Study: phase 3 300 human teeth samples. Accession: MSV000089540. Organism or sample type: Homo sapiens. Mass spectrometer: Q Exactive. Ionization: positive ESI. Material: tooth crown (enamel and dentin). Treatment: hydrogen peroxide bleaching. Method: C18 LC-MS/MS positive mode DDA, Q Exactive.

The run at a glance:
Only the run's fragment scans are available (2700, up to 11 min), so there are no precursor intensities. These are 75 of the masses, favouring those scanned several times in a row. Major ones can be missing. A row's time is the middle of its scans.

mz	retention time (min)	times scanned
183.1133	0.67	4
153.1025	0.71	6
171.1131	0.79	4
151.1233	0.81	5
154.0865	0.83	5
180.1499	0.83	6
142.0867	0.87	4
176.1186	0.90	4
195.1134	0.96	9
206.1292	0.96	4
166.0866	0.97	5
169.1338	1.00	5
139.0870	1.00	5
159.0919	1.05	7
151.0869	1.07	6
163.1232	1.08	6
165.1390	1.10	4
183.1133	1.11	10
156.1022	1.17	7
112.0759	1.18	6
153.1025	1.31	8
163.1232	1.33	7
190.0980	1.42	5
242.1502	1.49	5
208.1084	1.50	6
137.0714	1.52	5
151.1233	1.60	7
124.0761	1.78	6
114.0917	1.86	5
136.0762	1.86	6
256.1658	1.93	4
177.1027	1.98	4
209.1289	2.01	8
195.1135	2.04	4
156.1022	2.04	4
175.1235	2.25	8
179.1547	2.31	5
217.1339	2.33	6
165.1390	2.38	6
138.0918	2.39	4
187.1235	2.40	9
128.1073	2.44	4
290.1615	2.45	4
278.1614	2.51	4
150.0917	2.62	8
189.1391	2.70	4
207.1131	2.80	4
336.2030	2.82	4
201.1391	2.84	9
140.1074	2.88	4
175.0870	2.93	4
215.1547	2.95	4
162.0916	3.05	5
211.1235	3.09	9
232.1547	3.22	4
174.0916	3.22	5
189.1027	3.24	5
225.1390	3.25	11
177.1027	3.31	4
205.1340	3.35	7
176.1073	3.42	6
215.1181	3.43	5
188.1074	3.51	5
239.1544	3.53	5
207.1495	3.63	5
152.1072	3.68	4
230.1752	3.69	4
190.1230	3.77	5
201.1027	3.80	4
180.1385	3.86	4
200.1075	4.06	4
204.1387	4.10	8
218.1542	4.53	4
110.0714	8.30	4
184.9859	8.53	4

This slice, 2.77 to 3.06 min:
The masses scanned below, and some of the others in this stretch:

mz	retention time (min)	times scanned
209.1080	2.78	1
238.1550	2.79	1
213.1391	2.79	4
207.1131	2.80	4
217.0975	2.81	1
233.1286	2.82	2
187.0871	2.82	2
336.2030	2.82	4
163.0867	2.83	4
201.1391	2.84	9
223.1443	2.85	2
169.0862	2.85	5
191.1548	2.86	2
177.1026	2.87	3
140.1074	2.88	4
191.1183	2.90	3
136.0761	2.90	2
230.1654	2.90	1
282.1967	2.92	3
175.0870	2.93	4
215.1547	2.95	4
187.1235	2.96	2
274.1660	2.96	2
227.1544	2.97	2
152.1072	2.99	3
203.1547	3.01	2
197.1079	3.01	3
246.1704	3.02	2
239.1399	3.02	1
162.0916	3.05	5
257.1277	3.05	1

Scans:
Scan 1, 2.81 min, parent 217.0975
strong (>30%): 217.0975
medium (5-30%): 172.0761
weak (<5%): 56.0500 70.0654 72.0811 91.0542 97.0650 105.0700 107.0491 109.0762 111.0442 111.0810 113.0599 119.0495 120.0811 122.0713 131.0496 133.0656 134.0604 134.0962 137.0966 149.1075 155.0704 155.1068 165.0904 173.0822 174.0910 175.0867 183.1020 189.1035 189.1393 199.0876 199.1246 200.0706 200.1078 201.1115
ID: C12H13N2O2+; most likely C12H12N2O2 as [M+H]+. No structure assigned. (p = 0.88).
Fragment ions:
- 217.0975: C12H13N2O2+ (precursor)
- 200.0706: C12H10NO2+ loss of NH3
- 199.0876: C12H11N2O+ loss of H2O
- 189.1035: C11H13N2O+ loss of CO
- 175.0867: C10H11N2O+ loss of C2H2O
- 174.0910: C11H12NO+ loss of HNCO
- 172.0761: C11H10NO+ loss of CH3NO
- 134.0962: C9H12N+ loss of C3HNO2
- 134.0604: C8H8NO+ loss of C4H5NO
- 133.0656: C9H9O+ loss of C3H4N2O
- 131.0496: C9H7O+ loss of C3H6N2O
- 120.0811: C8H10N+ loss of C4H3NO2
- 119.0495: C8H7O+ loss of C4H6N2O
- 113.0599: C6H9O2+
- 111.0442: C6H7O2+
- 109.0762: C6H9N2+
- 107.0491: C7H7O+
- 105.0700: C8H9+
- 97.0650: C6H9O+
- 91.0542: C7H7+
- 70.0654: C4H8N+
- 56.0500: C3H6N+

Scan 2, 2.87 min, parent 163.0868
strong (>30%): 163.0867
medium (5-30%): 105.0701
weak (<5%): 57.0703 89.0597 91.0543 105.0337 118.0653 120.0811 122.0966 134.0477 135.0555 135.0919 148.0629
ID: The ion is C9H11N2O+. (p = 1.00).
Fragment ions:
- 163.0867: C9H11N2O+ (precursor)
- 135.0919: C8H11N2+ loss of CO
- 135.0555: C7H7N2O+ loss of C2H4
- 120.0811: C8H10N+ loss of HNCO
- 118.0653: C8H8N+ loss of CH3NO
- 105.0701: C8H9+ loss of CH2N2O
- 105.0337: C7H5O+ loss of C2H6N2
- 91.0543: C7H7+ loss of C2H4N2O

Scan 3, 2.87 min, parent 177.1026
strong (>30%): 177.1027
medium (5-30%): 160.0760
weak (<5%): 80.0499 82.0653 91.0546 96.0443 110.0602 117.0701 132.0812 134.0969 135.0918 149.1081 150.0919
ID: The ion is C10H13N2O+. (p = 0.98).
Fragment ions:
- 177.1027: C10H13N2O+ (precursor)
- 160.0760: C10H10NO+ loss of NH3
- 150.0919: C9H12NO+ loss of HCN
- 149.1081: C9H13N2+ loss of CO
- 135.0918: C8H11N2+ loss of C2H2O
- 134.0969: C9H12N+ loss of HNCO
- 132.0812: C9H10N+ loss of CH3NO
- 117.0701: C9H9+ loss of CH4N2O
- 110.0602: C6H8NO+ loss of C4H5N
- 96.0443: C5H6NO+ loss of C5H7N
- 91.0546: C7H7+ loss of C3H6N2O
- 82.0653: C5H8N+ loss of C5H5NO
- 80.0499: C5H6N+ loss of C5H7NO

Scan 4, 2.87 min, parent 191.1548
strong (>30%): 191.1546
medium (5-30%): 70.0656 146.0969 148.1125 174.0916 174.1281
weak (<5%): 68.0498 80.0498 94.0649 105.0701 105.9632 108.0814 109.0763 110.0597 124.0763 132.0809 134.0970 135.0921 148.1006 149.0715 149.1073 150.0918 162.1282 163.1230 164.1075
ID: The ion is C12H19N2+. (p = 0.97).
Fragment ions:
- 191.1546: C12H19N2+ (precursor)
- 174.1281: C12H16N+ loss of NH3
- 163.1230: C10H15N2+ loss of C2H4
- 162.1282: C11H16N+ loss of CH3N
- 149.1073: C9H13N2+ loss of C3H6
- 148.1125: C10H14N+ loss of C2H5N
- 146.0969: C10H12N+ loss of C2H7N
- 135.0921: C8H11N2+ loss of C4H8
- 134.0970: C9H12N+ loss of C3H7N
- 132.0809: C9H10N+ loss of C3H9N
- 109.0763: C6H9N2+ loss of C6H10
- 108.0814: C7H10N+ loss of C5H9N
- 105.0701: C8H9+ loss of C4H10N2
- 94.0649: C6H8N+ loss of C6H11N
- 80.0498: C5H6N+
- 70.0656: C4H8N+
- 68.0498: C4H6N+

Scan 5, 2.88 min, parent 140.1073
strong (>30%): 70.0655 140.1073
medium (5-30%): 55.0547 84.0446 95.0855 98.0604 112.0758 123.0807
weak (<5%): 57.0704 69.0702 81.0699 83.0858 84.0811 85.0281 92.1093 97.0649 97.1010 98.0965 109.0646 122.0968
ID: The ion is C8H14NO+. (p = 1.00).
Fragment ions:
- 140.1073: C8H14NO+ (precursor)
- 123.0807: C8H11O+ loss of NH3
- 122.0968: C8H12N+ loss of H2O
- 112.0758: C6H10NO+ loss of C2H4
- 109.0646: C7H9O+ loss of CH5N
- 98.0965: C6H12N+ loss of C2H2O
- 98.0604: C5H8NO+ loss of C3H6
- 97.1010: C7H13+ loss of HNCO
- 97.0649: C6H9O+ loss of C2H5N
- 95.0855: C7H11+ loss of CH3NO
- 84.0811: C5H10N+ loss of C3H4O
- 84.0446: C4H6NO+ loss of C4H8
- 83.0858: C6H11+ loss of C2H3NO
- 81.0699: C6H9+ loss of C2H5NO
- 70.0655: C4H8N+ loss of C4H6O
- 69.0702: C5H9+ loss of C3H5NO
- 57.0704: C4H9+ loss of C4H5NO
- 55.0547: C4H7+ loss of C4H7NO

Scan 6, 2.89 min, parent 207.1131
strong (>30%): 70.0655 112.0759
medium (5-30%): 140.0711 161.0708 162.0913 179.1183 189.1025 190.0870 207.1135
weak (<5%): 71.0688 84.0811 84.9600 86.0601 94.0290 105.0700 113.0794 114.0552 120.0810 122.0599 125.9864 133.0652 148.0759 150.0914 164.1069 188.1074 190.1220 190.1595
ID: C11H15N2O2+; most likely C11H14N2O2 as [M+H]+. No structure assigned. (p = 0.97).
Fragment ions:
- 207.1135: C11H15N2O2+ (precursor)
- 190.0870: C11H12NO2+ loss of NH3
- 189.1025: C11H13N2O+ loss of H2O
- 179.1183: C10H15N2O+ loss of CO
- 162.0913: C10H12NO+ loss of CH3NO
- 161.0708: C9H9N2O+ loss of C2H6O
- 140.0711: C7H10NO2+ loss of C4H5N
- 112.0759: C6H10NO+ loss of C5H5NO
- 70.0655: C4H8N+

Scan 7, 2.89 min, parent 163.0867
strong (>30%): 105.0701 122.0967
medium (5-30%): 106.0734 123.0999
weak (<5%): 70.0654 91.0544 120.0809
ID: The ion is C9H11N2O+. (p = 0.99).
Fragment ions:
- 105.0701: C8H9+ loss of CH2N2O

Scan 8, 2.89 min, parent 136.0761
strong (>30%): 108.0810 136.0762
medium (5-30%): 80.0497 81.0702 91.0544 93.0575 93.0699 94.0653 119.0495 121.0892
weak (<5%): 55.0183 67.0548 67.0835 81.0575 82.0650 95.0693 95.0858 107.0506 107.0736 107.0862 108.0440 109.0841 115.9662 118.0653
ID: The ion is C8H10NO+. (p = 1.00).
Fragment ions:
- 136.0762: C8H10NO+ (precursor)
- 119.0495: C8H7O+ loss of NH3
- 118.0653: C8H8N+ loss of H2O
- 108.0810: C7H10N+ loss of CO
- 94.0653: C6H8N+ loss of C2H2O
- 93.0699: C7H9+ loss of HNCO
- 93.0575: C6H7N+•
- 91.0544: C7H7+ loss of CH3NO
- 81.0702: C6H9+ loss of C2HNO
- 80.0497: C5H6N+ loss of C3H4O
- 55.0183: C3H3O+ loss of C5H7N

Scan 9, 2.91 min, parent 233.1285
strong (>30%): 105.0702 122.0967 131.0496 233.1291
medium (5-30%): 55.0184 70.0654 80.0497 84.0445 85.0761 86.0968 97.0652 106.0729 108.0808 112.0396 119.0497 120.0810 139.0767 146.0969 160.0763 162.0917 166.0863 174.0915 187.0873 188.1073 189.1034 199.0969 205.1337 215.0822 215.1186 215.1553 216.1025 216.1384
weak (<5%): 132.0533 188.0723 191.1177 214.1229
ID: C13H17N2O2+; most likely C13H16N2O2 as [M+H]+. No structure assigned. (p = 0.86).
Fragment ions:
- 233.1291: C13H17N2O2+ (precursor)
- 216.1025: C13H14NO2+ loss of NH3
- 215.1186: C13H15N2O+ loss of H2O
- 205.1337: C12H17N2O+ loss of CO
- 191.1177: C11H15N2O+ loss of C2H2O
- 189.1034: C11H13N2O+ loss of C2H4O
- 188.1073: C12H14NO+ loss of CH3NO
- 187.0873: C11H11N2O+ loss of C2H6O
- 174.0915: C11H12NO+ loss of C2H5NO
- 166.0863: C9H12NO2+ loss of C4H5N
- 162.0917: C10H12NO+ loss of C3H5NO
- 160.0763: C10H10NO+ loss of C3H7NO
- 146.0969: C10H12N+ loss of C3H5NO2
- 139.0767: C8H11O2+ loss of C5H6N2
- 131.0496: C9H7O+
- 122.0967: C8H12N+
- 120.0810: C8H10N+
- 119.0497: C8H7O+
- 112.0396: C5H6NO2+
- 108.0808: C7H10N+
- 105.0702: C8H9+
- 97.0652: C6H9O+
- 86.0968: C5H12N+
- 85.0761: C4H9N2+
- 84.0445: C4H6NO+
- 80.0497: C5H6N+
- 70.0654: C4H8N+
- 55.0184: C3H3O+

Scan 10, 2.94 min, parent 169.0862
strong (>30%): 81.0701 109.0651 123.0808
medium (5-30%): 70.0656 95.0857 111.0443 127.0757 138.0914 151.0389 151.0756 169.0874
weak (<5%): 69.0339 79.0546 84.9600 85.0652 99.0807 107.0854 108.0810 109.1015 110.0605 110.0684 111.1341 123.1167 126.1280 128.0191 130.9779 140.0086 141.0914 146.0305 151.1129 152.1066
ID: The ion is C9H13O3+. (p = 1.00).
Fragment ions:
- 169.0874: C9H13O3+ (precursor)
- 151.0756: C9H11O2+ loss of H2O
- 127.0757: C7H11O2+ loss of C2H2O
- 123.0808: C8H11O+ loss of CH2O2
- 111.0443: C6H7O2+ loss of C3H6O
- 109.0651: C7H9O+ loss of C2H4O2
- 99.0807: C6H11O+ loss of C3H2O2
- 95.0857: C7H11+ loss of C2H2O3
- 81.0701: C6H9+ loss of C3H4O3
- 79.0546: C6H7+ loss of C3H6O3

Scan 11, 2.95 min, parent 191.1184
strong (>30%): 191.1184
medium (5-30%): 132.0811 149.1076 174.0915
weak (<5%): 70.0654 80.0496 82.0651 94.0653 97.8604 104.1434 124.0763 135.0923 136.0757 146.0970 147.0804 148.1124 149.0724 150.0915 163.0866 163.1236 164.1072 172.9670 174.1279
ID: The ion is C11H15N2O+. (p = 0.98).
Fragment ions:
- 191.1184: C11H15N2O+ (precursor)
- 174.0915: C11H12NO+ loss of NH3
- 164.1072: C10H14NO+ loss of HCN
- 163.1236: C10H15N2+ loss of CO
- 163.0866: C9H11N2O+ loss of C2H4
- 150.0915: C9H12NO+ loss of C2H3N
- 149.1076: C9H13N2+ loss of C2H2O
- 148.1124: C10H14N+ loss of HNCO
- 147.0804: C10H11O+ loss of CH4N2
- 146.0970: C10H12N+ loss of CH3NO
- 136.0757: C8H10NO+ loss of C3H5N
- 135.0923: C8H11N2+ loss of C3H4O
- 132.0811: C9H10N+ loss of C2H5NO
- 124.0763: C7H10NO+ loss of C4H5N
- 94.0653: C6H8N+ loss of C5H7NO
- 82.0651: C5H8N+
- 80.0496: C5H6N+
- 70.0654: C4H8N+

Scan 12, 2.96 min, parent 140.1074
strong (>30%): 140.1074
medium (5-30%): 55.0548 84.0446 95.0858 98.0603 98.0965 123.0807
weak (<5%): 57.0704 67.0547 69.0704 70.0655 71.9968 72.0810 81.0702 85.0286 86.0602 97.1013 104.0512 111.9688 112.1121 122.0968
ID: The ion is C8H14NO+. (p = 0.98).
Fragment ions:
- 140.1074: C8H14NO+ (precursor)
- 123.0807: C8H11O+ loss of NH3
- 122.0968: C8H12N+ loss of H2O
- 112.1121: C7H14N+ loss of CO
- 98.0965: C6H12N+ loss of C2H2O
- 98.0603: C5H8NO+ loss of C3H6
- 97.1013: C7H13+ loss of HNCO
- 95.0858: C7H11+ loss of CH3NO
- 86.0602: C4H8NO+ loss of C4H6
- 84.0446: C4H6NO+ loss of C4H8
- 81.0702: C6H9+ loss of C2H5NO
- 72.0810: C4H10N+ loss of C4H4O
- 70.0655: C4H8N+ loss of C4H6O
- 69.0704: C5H9+ loss of C3H5NO
- 67.0547: C5H7+ loss of C3H7NO
- 57.0704: C4H9+ loss of C4H5NO
- 55.0548: C4H7+ loss of C4H7NO

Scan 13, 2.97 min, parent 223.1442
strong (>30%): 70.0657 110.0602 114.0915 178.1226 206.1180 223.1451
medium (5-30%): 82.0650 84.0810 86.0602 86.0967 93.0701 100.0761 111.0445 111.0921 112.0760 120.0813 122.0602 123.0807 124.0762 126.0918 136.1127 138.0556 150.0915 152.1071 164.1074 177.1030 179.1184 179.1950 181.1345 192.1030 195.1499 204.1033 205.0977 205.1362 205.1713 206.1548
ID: The ion is C12H19N2O2+. (p = 0.95).
Fragment ions:
- 223.1451: C12H19N2O2+ (precursor)
- 206.1180: C12H16NO2+ loss of NH3
- 195.1499: C11H19N2O+ loss of CO
- 192.1030: C11H14NO2+ loss of CH5N
- 181.1345: C10H17N2O+ loss of C2H2O
- 179.1184: C10H15N2O+ loss of C2H4O
- 178.1226: C11H16NO+ loss of CH3NO
- 177.1030: C10H13N2O+ loss of C2H6O
- 164.1074: C10H14NO+ loss of C2H5NO
- 152.1071: C9H14NO+ loss of C3H5NO
- 150.0915: C9H12NO+ loss of C3H7NO
- 138.0556: C7H8NO2+ loss of C5H11N
- 136.1127: C9H14N+ loss of C3H5NO2
- 126.0918: C7H12NO+ loss of C5H7NO
- 124.0762: C7H10NO+ loss of C5H9NO
- 123.0807: C8H11O+
- 122.0602: C7H8NO+
- 120.0813: C8H10N+
- 114.0915: C6H12NO+
- 112.0760: C6H10NO+
- 111.0921: C6H11N2+
- 111.0445: C6H7O2+
- 110.0602: C6H8NO+
- 100.0761: C5H10NO+
- 93.0701: C7H9+
- 86.0967: C5H12N+
- 86.0602: C4H8NO+
- 84.0810: C5H10N+
- 82.0650: C5H8N+
- 70.0657: C4H8N+

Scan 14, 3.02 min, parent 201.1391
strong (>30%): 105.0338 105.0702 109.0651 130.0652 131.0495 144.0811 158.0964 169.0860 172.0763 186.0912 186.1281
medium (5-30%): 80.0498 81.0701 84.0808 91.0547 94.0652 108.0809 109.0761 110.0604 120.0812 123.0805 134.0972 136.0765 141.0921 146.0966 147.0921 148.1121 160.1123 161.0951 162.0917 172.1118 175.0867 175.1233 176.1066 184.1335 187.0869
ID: Tentative composition C13H17N2+. A better scan would help confirm this. Some main peaks are unassigned, so the spectrum may be mixed.

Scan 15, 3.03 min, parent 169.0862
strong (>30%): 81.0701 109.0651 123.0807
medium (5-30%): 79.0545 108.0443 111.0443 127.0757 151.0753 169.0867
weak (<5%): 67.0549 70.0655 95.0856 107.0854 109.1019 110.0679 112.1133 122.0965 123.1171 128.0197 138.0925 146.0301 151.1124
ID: The ion is C9H13O3+. (p = 1.00).
Fragment ions:
- 169.0867: C9H13O3+ (precursor)
- 151.0753: C9H11O2+ loss of H2O
- 127.0757: C7H11O2+ loss of C2H2O
- 123.0807: C8H11O+ loss of CH2O2
- 111.0443: C6H7O2+ loss of C3H6O
- 109.0651: C7H9O+ loss of C2H4O2
- 95.0856: C7H11+ loss of C2H2O3
- 81.0701: C6H9+ loss of C3H4O3
- 79.0545: C6H7+ loss of C3H6O3

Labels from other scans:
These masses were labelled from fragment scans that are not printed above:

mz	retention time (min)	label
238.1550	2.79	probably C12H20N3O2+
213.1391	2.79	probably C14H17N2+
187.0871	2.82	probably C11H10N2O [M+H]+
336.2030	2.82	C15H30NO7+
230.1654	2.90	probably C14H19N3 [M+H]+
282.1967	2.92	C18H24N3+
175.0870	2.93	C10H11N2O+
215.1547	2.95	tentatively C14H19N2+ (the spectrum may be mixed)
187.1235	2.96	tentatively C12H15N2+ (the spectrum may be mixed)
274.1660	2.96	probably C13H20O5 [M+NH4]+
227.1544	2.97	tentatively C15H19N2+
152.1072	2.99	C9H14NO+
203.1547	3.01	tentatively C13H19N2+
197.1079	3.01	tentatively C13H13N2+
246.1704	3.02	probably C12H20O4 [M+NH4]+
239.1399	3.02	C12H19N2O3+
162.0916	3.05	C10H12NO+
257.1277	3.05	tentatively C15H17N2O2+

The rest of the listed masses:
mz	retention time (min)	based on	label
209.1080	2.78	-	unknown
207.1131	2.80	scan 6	probably C11H14N2O2 [M+H]+
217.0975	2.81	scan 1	probably C12H12N2O2 [M+H]+
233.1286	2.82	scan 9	probably C13H16N2O2 [M+H]+
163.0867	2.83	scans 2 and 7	C9H11N2O+
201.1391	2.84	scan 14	tentatively C13H17N2+ (the spectrum may be mixed)
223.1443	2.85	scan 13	C12H19N2O2+
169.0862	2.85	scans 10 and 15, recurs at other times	C9H13O3+ (perhaps background, or a peak's tail)
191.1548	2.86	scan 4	C12H19N2+
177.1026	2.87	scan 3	C10H13N2O+
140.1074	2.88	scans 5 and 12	C8H14NO+
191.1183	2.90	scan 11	C11H15N2O+
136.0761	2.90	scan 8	C8H10NO+